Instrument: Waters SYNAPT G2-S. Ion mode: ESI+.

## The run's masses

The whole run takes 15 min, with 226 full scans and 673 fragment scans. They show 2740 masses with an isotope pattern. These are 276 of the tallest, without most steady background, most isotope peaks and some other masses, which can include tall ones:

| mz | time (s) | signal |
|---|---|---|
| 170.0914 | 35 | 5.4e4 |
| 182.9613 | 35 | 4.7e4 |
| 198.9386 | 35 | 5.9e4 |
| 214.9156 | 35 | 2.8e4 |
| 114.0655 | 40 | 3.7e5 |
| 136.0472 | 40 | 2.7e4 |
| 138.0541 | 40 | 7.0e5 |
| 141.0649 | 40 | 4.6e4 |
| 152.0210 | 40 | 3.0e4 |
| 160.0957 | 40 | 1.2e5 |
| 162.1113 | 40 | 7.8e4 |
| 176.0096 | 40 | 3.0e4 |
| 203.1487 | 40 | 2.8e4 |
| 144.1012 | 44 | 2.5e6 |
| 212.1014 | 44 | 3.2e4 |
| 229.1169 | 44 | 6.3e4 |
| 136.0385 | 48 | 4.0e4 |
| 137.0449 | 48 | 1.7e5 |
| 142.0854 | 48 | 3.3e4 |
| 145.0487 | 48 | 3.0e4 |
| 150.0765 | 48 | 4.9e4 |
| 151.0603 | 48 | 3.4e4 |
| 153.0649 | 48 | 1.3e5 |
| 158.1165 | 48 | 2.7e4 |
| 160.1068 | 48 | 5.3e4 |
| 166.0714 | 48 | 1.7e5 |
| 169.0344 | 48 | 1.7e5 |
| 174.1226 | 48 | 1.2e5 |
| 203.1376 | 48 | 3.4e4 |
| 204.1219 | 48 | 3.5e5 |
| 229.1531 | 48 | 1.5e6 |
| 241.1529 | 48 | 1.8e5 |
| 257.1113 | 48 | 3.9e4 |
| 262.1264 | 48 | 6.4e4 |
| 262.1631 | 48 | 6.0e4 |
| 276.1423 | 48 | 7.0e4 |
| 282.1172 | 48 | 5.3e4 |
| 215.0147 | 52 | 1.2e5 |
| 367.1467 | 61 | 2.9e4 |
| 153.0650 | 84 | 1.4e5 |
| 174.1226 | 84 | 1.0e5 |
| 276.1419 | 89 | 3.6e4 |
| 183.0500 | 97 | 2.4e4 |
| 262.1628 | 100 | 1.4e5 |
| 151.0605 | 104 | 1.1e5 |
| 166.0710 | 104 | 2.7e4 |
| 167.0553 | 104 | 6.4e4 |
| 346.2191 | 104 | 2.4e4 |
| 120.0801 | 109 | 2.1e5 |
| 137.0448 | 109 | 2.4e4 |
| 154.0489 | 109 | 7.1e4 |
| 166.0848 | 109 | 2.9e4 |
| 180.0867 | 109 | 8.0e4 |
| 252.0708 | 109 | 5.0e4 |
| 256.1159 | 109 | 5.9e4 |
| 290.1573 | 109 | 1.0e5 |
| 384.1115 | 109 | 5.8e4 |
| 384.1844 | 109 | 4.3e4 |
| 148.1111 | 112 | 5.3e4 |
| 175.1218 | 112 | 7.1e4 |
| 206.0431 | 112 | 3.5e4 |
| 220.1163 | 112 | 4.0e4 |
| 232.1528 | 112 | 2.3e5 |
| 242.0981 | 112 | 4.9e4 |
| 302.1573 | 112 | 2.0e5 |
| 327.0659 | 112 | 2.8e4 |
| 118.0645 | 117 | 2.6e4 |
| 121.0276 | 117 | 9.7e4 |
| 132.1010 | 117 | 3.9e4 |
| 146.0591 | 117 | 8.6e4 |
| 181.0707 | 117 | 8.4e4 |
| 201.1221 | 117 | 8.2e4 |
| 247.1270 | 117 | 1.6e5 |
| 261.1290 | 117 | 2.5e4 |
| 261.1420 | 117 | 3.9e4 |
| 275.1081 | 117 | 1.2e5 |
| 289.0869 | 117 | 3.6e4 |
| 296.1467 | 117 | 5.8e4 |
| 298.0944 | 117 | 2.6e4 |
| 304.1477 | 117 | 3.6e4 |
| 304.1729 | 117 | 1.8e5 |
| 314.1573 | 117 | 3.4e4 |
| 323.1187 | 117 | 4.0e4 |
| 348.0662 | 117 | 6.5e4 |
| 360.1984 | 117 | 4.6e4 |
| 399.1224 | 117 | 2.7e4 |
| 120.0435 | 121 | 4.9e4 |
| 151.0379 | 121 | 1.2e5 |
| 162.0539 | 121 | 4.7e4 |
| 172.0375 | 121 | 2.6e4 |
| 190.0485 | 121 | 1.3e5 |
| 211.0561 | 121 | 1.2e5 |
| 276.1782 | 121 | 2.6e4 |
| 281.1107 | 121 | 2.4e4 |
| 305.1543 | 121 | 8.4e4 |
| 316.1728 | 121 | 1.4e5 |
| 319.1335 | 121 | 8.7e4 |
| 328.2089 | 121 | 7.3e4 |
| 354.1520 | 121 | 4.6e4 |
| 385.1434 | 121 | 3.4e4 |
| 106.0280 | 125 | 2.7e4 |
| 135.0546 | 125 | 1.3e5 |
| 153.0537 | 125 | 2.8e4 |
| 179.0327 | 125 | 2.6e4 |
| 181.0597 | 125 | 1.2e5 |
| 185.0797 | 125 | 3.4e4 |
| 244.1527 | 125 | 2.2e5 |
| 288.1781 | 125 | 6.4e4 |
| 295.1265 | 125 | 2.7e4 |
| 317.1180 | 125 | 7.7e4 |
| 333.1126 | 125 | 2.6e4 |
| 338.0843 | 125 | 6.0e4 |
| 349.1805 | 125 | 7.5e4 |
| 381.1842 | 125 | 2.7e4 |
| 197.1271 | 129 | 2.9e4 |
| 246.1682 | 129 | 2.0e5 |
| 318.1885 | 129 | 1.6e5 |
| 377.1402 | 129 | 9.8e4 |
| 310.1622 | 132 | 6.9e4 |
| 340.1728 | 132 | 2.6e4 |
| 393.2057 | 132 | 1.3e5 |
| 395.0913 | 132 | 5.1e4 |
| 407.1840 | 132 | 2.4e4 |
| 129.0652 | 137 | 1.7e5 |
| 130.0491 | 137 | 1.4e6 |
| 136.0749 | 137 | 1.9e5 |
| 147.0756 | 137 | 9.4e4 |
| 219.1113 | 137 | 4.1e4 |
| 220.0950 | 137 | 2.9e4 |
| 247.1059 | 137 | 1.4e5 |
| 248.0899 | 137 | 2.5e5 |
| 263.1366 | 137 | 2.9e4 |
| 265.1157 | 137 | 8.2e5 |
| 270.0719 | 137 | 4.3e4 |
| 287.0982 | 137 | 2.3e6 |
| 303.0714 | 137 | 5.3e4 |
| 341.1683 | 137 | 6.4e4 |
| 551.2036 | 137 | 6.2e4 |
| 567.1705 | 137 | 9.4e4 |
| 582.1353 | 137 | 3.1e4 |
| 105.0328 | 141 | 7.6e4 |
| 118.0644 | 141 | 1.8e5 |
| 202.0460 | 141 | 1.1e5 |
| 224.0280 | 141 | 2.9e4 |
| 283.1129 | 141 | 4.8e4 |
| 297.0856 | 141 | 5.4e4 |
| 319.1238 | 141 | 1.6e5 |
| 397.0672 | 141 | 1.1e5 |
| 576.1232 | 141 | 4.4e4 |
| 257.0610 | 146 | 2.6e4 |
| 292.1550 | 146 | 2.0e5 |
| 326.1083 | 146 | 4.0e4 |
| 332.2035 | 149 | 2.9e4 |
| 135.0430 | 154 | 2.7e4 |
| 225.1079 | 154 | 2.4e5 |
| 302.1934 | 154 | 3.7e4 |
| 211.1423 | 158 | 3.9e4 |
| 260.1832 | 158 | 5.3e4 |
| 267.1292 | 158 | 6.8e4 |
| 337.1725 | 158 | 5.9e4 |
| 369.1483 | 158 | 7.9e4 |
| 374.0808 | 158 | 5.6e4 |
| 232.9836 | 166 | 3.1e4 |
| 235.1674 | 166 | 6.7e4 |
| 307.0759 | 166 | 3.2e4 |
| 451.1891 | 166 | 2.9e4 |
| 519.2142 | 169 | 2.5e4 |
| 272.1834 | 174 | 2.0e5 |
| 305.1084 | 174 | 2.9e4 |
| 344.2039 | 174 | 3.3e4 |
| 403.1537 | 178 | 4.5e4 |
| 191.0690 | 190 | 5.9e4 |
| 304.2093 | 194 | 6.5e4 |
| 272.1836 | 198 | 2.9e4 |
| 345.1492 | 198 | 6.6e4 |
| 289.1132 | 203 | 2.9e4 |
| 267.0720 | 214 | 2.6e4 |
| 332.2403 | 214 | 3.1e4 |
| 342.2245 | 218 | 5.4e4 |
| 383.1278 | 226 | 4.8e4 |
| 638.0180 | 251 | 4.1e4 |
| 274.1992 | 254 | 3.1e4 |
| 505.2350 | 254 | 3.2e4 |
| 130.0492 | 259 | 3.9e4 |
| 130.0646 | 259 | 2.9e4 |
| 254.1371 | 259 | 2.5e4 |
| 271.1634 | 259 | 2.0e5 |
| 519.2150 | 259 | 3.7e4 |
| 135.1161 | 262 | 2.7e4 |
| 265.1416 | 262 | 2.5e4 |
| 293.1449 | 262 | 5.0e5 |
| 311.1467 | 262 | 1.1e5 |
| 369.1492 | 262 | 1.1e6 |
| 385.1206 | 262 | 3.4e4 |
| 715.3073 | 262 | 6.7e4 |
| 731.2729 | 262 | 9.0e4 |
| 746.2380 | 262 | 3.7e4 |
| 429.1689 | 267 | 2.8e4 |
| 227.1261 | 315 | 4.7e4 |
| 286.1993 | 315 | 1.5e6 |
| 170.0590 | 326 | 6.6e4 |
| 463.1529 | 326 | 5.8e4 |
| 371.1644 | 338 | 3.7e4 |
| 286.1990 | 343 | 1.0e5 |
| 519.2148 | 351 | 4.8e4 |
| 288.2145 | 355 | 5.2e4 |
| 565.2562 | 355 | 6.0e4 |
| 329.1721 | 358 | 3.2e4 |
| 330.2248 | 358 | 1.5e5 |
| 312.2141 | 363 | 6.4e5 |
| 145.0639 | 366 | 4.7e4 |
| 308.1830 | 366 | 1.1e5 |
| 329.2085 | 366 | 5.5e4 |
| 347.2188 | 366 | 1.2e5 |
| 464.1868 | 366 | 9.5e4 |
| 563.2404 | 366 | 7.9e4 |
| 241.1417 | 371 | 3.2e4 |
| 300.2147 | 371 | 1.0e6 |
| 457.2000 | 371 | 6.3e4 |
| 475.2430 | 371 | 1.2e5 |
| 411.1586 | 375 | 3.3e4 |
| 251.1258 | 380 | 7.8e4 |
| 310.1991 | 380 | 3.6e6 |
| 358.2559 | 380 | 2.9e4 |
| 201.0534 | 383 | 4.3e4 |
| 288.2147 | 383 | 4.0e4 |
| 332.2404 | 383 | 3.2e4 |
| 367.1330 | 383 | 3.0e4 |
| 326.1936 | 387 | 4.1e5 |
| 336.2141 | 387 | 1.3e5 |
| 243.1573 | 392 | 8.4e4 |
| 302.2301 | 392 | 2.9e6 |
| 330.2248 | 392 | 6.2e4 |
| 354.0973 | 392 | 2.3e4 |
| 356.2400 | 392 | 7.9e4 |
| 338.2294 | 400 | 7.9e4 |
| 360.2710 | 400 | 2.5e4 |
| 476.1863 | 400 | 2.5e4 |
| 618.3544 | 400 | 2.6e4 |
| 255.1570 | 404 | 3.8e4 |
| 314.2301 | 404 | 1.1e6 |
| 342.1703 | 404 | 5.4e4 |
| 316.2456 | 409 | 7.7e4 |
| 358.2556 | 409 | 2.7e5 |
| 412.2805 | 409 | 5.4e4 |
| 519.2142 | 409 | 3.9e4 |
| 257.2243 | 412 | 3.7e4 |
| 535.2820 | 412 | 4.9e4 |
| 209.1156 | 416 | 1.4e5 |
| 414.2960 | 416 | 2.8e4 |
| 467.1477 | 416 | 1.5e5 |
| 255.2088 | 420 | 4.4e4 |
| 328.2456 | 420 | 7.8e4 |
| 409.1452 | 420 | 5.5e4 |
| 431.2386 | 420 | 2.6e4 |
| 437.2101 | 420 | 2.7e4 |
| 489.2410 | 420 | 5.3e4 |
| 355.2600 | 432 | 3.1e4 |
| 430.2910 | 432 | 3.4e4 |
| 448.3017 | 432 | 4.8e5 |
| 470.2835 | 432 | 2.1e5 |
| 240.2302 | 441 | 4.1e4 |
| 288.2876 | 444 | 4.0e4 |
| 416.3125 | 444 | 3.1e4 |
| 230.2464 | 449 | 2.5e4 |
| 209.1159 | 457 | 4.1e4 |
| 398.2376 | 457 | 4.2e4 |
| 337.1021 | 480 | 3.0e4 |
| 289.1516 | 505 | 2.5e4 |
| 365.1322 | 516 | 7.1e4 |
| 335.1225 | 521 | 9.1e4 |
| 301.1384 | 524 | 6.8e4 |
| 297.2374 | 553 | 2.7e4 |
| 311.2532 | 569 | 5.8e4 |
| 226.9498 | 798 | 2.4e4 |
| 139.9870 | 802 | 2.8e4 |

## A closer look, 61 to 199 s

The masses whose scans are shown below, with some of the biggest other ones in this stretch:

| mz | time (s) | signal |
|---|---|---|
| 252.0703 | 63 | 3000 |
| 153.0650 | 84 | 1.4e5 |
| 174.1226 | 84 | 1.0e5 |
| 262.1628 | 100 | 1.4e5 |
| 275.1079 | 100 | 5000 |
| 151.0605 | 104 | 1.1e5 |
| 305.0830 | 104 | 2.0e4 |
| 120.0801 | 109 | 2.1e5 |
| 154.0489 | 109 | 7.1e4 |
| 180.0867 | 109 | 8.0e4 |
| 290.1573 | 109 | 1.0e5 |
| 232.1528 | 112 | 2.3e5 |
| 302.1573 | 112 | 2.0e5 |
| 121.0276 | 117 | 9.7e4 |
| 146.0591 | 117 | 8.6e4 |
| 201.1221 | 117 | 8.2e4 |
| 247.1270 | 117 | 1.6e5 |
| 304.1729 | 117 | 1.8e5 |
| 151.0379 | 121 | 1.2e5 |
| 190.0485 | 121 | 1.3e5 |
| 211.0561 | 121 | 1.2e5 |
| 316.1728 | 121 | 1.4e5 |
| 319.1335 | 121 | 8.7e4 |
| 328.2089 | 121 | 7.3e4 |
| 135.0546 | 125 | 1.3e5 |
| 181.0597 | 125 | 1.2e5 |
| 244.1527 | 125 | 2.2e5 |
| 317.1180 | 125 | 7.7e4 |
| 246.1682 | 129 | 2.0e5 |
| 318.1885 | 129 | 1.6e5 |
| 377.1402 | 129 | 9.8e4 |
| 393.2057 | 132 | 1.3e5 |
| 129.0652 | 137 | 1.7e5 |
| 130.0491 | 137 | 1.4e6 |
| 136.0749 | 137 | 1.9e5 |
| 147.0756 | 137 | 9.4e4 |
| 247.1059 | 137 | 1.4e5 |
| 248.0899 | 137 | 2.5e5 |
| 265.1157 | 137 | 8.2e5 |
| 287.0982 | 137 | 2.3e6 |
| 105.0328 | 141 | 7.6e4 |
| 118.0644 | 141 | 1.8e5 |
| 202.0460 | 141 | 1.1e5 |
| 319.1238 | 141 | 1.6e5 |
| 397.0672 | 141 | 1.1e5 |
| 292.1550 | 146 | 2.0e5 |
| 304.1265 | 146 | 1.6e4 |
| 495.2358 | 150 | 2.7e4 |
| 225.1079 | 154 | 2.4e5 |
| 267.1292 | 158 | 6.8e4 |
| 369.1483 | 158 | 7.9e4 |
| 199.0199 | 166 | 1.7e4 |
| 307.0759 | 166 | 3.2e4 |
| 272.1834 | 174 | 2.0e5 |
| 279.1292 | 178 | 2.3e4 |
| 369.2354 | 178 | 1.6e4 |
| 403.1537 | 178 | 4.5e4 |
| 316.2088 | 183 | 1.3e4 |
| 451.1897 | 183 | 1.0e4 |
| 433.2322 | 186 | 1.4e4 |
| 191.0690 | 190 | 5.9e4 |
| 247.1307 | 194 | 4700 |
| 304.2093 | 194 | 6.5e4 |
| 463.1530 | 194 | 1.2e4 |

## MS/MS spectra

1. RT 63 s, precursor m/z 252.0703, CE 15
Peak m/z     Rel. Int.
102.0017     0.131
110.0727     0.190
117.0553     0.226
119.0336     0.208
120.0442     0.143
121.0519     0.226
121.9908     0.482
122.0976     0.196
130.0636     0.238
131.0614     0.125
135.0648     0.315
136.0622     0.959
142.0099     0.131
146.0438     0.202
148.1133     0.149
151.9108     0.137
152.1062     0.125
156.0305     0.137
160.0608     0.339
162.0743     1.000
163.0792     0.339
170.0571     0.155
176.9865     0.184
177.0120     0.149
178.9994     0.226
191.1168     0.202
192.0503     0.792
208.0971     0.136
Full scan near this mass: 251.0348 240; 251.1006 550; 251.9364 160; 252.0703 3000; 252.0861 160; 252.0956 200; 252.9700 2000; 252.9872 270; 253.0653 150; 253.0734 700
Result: Mass differences fit C2H4O2 to 192.0503. By mass alone: 148.1133 C10H14N+, 122.0976 C8H12N+, 117.0553 C5H9O3+.

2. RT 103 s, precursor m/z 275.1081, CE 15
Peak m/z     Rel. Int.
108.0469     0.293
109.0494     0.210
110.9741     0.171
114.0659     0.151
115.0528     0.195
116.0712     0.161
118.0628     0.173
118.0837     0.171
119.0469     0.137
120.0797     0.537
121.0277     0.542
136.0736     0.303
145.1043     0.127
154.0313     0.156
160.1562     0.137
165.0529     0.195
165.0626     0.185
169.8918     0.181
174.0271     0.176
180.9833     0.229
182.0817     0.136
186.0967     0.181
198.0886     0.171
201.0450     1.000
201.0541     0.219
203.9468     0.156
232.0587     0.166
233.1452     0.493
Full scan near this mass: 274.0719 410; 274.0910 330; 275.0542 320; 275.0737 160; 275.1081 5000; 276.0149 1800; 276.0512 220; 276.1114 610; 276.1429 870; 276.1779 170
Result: By mass alone: 116.0712 C5H10NO2+.

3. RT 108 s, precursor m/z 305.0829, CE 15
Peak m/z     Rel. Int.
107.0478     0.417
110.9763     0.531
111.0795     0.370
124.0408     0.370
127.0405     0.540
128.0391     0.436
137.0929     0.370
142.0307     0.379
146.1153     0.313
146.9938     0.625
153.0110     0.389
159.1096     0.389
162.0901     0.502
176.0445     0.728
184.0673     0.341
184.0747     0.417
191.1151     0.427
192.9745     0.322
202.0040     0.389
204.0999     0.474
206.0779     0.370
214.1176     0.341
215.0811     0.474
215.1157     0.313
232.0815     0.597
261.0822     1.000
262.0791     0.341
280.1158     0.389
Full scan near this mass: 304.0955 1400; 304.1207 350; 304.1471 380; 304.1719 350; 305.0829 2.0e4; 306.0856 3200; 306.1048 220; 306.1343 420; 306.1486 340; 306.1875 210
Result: Mass differences fit HNCO to 262.0791.

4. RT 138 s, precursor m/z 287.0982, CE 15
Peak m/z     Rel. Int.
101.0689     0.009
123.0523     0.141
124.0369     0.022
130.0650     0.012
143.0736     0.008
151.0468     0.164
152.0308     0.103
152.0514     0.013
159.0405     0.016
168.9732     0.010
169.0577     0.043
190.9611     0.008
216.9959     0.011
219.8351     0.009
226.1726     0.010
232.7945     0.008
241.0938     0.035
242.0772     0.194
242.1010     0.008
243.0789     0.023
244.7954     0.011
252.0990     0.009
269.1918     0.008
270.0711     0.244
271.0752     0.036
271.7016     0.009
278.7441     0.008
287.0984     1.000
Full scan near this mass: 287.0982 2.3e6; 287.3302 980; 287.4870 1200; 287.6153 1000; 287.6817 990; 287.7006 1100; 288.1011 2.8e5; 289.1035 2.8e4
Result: [M+Na]+ of C13H16N2O4: Phenylacetylglutamine, NC(=O)CCC(NC(=O)Cc1ccccc1)C(=O)O. (p = 0.92). Likely class: Carboxylic acids and derivatives.
Assigned peaks: 123.0523 C4H8N2NaO+ loss of C9H8O3; 124.0369 C4H7NNaO2+ loss of C9H9NO2; 130.0650 C9H8N+ loss of C4H8NNaO4; 151.0468 C5H8N2NaO2+ loss of C8H8O2; 152.0308 C5H7NNaO3+ loss of C8H9NO; 169.0577 C5H10N2NaO3+ loss of C8H6O; 241.0938 C12H14N2NaO2+ loss of CH2O2; 242.0772 C12H13NNaO3+ loss of CH3NO; 287.0984 precursor
Ranked candidates for C13H16N2O4 [M+Na]+: Phenylacetylglutamine, NC(=O)CCC(NC(=O)Cc1ccccc1)C(=O)O: 0.92; not listed: 0.08

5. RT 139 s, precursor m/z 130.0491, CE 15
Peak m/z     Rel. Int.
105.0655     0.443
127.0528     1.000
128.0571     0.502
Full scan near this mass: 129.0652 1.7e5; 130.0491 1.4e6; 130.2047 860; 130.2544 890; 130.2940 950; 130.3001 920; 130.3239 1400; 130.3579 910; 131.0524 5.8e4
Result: Ion formula probably C5H8NO3+. May be an in-source fragment. Much of the strong signal is not assigned to this ion.

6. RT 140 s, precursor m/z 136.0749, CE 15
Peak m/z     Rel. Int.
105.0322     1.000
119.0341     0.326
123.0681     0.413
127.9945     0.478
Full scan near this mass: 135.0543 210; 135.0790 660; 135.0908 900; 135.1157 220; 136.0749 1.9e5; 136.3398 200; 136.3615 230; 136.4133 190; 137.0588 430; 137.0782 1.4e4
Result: The ion is C8H10NO+. A better scan would help confirm this. (p = 0.93).
Assigned peaks: 105.0322 C7H5O+ loss of CH5N

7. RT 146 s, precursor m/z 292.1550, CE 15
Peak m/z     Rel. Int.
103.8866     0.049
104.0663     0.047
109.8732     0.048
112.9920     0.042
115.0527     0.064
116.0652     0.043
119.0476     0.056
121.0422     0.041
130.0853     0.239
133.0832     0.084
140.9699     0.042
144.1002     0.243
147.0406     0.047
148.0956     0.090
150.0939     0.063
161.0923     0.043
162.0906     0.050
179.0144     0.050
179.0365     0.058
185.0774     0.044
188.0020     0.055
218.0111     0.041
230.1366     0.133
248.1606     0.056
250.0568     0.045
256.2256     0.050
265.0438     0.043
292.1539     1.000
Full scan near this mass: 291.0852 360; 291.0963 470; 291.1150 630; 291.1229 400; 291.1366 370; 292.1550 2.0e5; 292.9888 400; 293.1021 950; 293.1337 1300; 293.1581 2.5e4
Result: By mass alone: 148.0956 C6H14NO3+.

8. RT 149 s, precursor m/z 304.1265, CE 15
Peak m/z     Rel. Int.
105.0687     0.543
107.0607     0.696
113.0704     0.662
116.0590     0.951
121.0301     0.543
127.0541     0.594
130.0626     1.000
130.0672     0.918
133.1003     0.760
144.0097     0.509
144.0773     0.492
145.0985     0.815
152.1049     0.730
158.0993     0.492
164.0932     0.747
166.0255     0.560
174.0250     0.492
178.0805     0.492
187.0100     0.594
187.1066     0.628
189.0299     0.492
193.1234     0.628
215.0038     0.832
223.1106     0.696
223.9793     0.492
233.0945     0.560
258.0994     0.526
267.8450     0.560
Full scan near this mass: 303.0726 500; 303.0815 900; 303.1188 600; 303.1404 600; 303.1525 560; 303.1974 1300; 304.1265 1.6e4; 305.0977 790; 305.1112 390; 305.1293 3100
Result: C15H18N3O4+; most likely C15H17N3O4 as [M+H]+. No structure assigned. (p = 0.91). Likely class: Carboxylic acids and derivatives. A better scan would help confirm this.
Assigned peaks: 105.0687 C8H9+ loss of C7H9N3O4; 107.0607 C6H7N2+ loss of C9H11NO4; 113.0704 C5H9N2O+ loss of C10H9NO3; 127.0541 C10H7+ loss of C5H11N3O4; 133.1003 C10H13+ loss of C5H5N3O4; 144.0773 C5H10N3O2+ loss of C10H8O2; 145.0985 C6H13N2O2+ loss of C9H5NO2; 166.0255 C6H4N3O3+ loss of C9H14O; 189.0299 C9H5N2O3+ loss of C6H13NO; 193.1234 C12H17O2+ loss of C3HN3O2
Ranked candidates for C15H17N3O4 [M+H]+: indol-3-ylacetylglutamine, NC(=O)CCC(NC(=O)Cc1c[nH]c2ccccc12)C(=O)O: 0.19; NC(=O)C(CCC(=O)O)NC(=O)Cc1c[nH]c2ccccc12 (in silico): 0.03; not listed: 0.78

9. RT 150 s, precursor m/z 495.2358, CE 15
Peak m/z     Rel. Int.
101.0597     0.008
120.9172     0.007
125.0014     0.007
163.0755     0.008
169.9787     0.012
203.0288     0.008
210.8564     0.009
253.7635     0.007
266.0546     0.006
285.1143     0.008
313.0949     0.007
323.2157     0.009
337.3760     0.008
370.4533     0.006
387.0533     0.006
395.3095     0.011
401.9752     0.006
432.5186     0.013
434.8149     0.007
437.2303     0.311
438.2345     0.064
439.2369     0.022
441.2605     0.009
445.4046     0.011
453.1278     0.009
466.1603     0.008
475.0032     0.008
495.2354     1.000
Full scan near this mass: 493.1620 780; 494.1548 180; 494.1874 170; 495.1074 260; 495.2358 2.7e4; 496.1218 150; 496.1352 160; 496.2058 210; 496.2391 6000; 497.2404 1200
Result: Ion formula probably C27H36NaO7+. (p = 0.57)

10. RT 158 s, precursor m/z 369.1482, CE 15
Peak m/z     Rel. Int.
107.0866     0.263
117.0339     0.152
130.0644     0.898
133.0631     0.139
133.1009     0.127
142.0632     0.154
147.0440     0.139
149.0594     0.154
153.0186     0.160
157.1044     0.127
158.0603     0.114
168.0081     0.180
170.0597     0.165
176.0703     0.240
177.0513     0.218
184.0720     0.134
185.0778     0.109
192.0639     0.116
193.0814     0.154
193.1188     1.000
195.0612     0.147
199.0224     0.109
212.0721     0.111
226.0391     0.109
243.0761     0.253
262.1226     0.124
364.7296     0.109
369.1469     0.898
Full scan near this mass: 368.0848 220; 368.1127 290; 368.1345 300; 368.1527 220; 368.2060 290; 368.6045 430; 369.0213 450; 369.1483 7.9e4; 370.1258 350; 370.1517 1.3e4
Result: Mass differences fit C6H8O6 to 193.1188. By mass alone: 107.0866 C8H11+.

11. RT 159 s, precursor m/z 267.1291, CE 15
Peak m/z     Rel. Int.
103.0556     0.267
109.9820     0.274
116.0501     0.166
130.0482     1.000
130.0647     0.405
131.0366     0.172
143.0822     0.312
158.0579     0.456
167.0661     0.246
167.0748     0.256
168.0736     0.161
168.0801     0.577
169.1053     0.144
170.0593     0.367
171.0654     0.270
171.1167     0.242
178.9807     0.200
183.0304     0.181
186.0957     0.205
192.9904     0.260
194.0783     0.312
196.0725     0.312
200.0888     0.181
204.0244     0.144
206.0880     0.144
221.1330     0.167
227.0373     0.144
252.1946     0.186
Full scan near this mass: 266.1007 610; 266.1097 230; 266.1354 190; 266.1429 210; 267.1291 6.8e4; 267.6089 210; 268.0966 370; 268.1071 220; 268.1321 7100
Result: [M+Na]+ of C11H20N2O4; a weak lead is hexanoylglutamine, CCCCCC(=O)NC(CCC(N)=O)C(=O)O or something close to it. A better scan would help confirm this. (p = 0.52).
Assigned peaks: 103.0556 C8H7+; 116.0501 C8H6N+; 130.0482 C3H9NNaO3+ loss of C8H11NO; 130.0647 C9H8N+; 171.0654 C8H11O4+ loss of C3H9N2Na; 194.0783 C8H13NNaO3+ loss of C3H7NO; 200.0888 C7H15NNaO4+ loss of C4H5N
Ranked candidates for C11H20N2O4 [M+Na]+: hexanoylglutamine, CCCCCC(=O)NC(CCC(N)=O)C(=O)O: 0.31; isocaproylglutamine, CC(C)CCC(=O)NC(CCC(N)=O)C(=O)O: 0.04; not listed: 0.65

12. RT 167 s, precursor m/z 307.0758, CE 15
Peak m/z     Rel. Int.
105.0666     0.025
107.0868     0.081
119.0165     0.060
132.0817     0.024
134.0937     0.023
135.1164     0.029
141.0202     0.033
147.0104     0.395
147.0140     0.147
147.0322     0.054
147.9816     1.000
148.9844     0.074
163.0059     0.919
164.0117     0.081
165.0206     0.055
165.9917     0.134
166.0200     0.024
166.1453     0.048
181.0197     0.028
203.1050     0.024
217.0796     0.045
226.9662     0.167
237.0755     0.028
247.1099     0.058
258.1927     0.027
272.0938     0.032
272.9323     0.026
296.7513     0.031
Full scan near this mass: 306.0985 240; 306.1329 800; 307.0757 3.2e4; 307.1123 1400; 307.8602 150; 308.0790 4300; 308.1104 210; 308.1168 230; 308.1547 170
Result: Formula candidates: C14H15N2O4S+, score 0.13. By mass alone: 107.0868 C8H11+.

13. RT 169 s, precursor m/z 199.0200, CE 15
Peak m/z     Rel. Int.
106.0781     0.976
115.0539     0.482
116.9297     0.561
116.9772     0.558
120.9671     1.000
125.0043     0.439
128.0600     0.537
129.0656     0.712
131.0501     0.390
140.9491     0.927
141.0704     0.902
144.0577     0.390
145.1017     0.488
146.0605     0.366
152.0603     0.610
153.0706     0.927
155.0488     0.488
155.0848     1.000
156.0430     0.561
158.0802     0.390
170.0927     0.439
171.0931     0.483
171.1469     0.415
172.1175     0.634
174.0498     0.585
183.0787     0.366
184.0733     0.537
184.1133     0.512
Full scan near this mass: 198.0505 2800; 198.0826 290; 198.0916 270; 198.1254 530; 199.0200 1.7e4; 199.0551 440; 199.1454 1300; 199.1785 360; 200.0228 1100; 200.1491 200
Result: No annotation.

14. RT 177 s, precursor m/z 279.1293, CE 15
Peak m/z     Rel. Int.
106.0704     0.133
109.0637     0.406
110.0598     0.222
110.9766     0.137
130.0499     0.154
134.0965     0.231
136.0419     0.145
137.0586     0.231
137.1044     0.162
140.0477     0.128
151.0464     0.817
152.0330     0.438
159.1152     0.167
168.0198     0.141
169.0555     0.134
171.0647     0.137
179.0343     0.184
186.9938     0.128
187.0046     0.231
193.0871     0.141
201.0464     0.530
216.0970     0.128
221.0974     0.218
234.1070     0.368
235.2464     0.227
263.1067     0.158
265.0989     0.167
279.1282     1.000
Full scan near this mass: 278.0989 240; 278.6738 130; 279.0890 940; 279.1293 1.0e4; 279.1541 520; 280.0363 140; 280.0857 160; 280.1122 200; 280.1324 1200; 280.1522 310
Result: Mass differences fit CH3NO to 234.1070. By mass alone: 134.0965 C9H12N+, 130.0499 C5H8NO3+.

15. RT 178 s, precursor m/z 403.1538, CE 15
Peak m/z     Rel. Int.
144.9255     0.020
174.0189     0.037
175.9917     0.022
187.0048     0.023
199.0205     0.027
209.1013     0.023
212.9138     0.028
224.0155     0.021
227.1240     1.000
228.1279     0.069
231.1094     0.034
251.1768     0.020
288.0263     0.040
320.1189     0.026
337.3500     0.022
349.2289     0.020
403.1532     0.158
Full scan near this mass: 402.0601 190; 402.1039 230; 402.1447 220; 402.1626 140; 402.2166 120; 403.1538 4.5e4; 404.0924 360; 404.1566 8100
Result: C16H28NaO10+; most likely C16H28O10 as [M+Na]+. No structure assigned. (p = 0.76).
Assigned peaks: 227.1240 C10H20NaO4+ loss of C6H8O6; 403.1532 precursor

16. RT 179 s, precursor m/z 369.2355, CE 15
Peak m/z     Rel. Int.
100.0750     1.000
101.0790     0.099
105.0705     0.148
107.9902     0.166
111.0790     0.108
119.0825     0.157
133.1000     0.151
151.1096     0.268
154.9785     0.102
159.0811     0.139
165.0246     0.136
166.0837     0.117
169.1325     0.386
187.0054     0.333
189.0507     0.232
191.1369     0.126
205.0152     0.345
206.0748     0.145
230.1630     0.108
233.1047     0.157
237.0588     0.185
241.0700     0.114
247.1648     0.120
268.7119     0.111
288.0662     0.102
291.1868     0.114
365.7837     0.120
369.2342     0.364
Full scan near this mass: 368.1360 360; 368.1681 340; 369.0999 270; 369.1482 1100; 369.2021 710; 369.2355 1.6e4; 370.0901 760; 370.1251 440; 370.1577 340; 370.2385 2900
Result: Ion formula probably C19H33N2O5+. A better scan would help confirm this.

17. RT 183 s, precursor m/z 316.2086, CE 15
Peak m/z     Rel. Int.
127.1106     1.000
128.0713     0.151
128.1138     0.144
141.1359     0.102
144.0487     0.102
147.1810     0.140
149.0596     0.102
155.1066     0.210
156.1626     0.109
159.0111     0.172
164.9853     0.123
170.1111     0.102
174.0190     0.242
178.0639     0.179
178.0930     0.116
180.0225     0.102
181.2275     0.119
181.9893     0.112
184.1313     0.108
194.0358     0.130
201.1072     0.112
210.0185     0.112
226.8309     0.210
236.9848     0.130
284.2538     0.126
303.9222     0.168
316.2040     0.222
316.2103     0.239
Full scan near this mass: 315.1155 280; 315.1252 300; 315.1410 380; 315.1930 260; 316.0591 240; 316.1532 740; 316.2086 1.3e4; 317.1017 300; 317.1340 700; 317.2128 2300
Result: Ion formula probably C16H30NO5+. A better scan would help confirm this. Much of the strong signal is not assigned to this ion.

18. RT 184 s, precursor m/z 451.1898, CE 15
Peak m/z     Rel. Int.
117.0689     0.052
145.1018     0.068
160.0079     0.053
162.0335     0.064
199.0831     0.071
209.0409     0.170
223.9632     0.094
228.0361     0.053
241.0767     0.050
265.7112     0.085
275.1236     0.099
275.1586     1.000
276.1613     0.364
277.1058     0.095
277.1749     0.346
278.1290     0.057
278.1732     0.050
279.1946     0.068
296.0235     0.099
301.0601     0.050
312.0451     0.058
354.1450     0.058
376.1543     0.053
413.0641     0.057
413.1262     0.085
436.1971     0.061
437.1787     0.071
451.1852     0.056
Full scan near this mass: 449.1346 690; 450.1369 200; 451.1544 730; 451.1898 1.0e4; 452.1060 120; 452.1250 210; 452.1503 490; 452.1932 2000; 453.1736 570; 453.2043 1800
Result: Formula candidates: C18H31N2O11+, score 0.17. Mass differences fit C6H8O6 to 275.1586. By mass alone: 145.1018 C11H13+.

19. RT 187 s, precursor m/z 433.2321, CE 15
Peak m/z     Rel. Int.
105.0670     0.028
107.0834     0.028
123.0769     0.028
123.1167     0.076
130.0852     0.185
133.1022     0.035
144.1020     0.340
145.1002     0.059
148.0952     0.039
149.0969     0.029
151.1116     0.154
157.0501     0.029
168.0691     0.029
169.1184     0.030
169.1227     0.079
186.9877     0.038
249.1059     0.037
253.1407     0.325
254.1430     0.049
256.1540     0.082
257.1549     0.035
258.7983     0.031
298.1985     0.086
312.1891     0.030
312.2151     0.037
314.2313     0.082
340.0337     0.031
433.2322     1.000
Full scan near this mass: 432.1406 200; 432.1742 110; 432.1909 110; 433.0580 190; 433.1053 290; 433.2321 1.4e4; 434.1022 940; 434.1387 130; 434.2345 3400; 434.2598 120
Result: By mass alone: 133.1022 C10H13+, 123.1167 C9H15+.

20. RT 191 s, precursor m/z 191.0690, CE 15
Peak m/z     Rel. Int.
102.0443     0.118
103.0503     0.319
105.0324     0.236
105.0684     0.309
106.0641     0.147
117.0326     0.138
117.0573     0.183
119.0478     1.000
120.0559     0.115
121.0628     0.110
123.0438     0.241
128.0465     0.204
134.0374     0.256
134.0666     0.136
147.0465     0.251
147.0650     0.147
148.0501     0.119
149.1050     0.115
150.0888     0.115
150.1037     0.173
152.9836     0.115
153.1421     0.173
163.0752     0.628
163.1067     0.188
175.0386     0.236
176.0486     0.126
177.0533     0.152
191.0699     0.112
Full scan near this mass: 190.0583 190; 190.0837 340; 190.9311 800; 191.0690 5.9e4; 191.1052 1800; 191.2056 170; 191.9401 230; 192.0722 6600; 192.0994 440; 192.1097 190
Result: Ion formula probably C11H11O3+. (p = 0.53).
Assigned peaks: 105.0324 C7H5O+ loss of C4H6O2; 117.0326 C8H5O+ loss of C3H6O2; 119.0478 C8H7O+ loss of C3H4O2; 123.0438 C7H7O2+ loss of C4H4O; 163.0752 C10H11O2+ loss of CO; 175.0386 C10H7O3+ loss of CH4; 177.0533 C10H9O3+ loss of CH2; 191.0699 precursor

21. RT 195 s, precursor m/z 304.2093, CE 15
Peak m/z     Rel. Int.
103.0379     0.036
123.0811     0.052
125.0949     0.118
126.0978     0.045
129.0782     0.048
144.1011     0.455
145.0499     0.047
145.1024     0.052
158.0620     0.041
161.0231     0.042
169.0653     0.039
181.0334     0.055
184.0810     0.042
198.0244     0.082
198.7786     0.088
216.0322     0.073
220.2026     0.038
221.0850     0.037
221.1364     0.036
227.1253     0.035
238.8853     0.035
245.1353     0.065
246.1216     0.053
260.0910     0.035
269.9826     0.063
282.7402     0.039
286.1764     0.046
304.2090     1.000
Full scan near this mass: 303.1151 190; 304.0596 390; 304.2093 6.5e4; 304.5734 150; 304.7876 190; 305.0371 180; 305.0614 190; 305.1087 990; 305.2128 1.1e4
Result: Formula candidates: C15H30NO5+, score 0.22. Mass differences fit C3H9N to 245.1353. By mass alone: 103.0379 C4H7O3+.

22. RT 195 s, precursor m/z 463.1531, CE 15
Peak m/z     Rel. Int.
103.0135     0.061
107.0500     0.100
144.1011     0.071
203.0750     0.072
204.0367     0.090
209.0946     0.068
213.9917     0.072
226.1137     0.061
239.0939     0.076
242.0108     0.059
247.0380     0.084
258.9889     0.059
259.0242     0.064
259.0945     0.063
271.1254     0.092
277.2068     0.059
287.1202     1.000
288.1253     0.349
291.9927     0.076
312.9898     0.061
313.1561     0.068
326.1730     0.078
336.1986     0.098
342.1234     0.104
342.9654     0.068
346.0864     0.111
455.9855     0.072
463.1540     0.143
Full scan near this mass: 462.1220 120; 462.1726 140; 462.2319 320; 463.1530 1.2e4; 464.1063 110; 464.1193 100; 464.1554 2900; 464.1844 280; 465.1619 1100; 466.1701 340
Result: Ion formula probably C21H28NaO10+. A better scan would help confirm this. Much of the strong signal is not assigned to this ion.

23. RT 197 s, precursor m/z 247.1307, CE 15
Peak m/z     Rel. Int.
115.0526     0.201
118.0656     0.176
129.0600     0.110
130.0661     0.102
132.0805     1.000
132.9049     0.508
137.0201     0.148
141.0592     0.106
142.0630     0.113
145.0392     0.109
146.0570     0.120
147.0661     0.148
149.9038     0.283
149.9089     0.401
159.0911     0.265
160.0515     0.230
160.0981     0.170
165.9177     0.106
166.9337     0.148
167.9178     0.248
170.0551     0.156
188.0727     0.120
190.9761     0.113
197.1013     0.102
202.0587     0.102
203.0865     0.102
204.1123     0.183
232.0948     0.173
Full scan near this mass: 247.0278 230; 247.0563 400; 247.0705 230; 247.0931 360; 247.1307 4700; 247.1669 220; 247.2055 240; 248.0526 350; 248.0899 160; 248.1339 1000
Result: The ion is C15H19O3+. A better scan would help confirm this. Much of the strong signal is not assigned to this ion.

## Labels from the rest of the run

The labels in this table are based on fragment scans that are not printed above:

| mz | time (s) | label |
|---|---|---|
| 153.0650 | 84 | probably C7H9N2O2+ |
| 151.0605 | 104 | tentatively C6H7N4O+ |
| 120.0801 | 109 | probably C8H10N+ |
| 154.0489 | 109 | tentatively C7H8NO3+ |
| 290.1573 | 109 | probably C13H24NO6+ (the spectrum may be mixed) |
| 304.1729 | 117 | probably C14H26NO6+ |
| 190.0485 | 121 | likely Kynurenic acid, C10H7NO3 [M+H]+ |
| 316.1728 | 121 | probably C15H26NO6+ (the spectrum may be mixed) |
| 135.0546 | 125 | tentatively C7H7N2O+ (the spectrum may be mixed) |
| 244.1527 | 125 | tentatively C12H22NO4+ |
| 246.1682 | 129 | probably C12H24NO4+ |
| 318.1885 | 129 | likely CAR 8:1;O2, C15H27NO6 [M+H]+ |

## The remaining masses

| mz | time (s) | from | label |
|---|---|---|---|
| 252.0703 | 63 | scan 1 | unknown |
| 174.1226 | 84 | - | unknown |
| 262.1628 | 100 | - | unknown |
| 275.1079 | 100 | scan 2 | unknown |
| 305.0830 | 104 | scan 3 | unknown |
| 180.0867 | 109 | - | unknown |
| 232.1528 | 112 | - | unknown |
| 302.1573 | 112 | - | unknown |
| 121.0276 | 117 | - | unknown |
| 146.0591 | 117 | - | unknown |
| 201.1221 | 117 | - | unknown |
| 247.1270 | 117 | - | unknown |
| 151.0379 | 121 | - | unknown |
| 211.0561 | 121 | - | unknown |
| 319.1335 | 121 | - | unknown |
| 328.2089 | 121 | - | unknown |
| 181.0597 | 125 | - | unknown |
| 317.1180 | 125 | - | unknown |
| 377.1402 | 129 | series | probably a PEG-type polymer or detergent, one of a series with steps of C2H4O |
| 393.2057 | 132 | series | probably a PEG-type polymer or detergent, one of a series with steps of C2H4O |
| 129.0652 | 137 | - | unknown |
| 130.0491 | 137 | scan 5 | tentatively C5H8NO3+ (the spectrum may be mixed) |
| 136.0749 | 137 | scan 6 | probably C8H10NO+ |
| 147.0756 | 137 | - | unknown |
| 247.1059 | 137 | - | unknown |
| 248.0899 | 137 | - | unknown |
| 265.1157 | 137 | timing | probably [M+H]+ of the molecule that gives 287.0982 (Phenylacetylglutamine) |
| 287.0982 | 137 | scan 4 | Phenylacetylglutamine, C13H16N2O4 [M+Na]+ |
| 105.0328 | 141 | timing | probably an in-source fragment of the molecule that gives 136.0749 (C8H10NO+) |
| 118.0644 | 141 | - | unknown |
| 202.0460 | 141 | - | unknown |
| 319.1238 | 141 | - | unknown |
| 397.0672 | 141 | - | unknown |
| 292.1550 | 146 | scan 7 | unknown |
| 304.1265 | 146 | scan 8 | probably C15H17N3O4 [M+H]+ |
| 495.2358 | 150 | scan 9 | tentatively C27H36NaO7+ |
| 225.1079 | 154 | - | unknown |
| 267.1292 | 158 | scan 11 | tentatively hexanoylglutamine or an isomer, C11H20N2O4 [M+Na]+ |
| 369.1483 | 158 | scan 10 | unknown |
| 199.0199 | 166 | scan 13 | unknown |
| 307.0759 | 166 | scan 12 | unknown |
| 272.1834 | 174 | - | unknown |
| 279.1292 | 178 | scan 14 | unknown |
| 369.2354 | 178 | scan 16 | tentatively C19H33N2O5+ |
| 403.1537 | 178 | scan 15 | probably C16H28O10 [M+Na]+ |
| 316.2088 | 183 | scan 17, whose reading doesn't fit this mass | unknown |
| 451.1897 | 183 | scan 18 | unknown |
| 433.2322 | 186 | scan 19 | unknown |
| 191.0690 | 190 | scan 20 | tentatively C11H11O3+ |
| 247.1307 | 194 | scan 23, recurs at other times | probably C15H19O3+ (the spectrum may be mixed) (perhaps background, or a peak's tail) |
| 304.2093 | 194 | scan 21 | unknown |
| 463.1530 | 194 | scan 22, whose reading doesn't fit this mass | unknown |

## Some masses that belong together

- At 137 s, 2 masses probably come from one molecule, Phenylacetylglutamine (C13H16N2O4): 287.0982 [M+Na]+ and 265.1157 [M+H]+.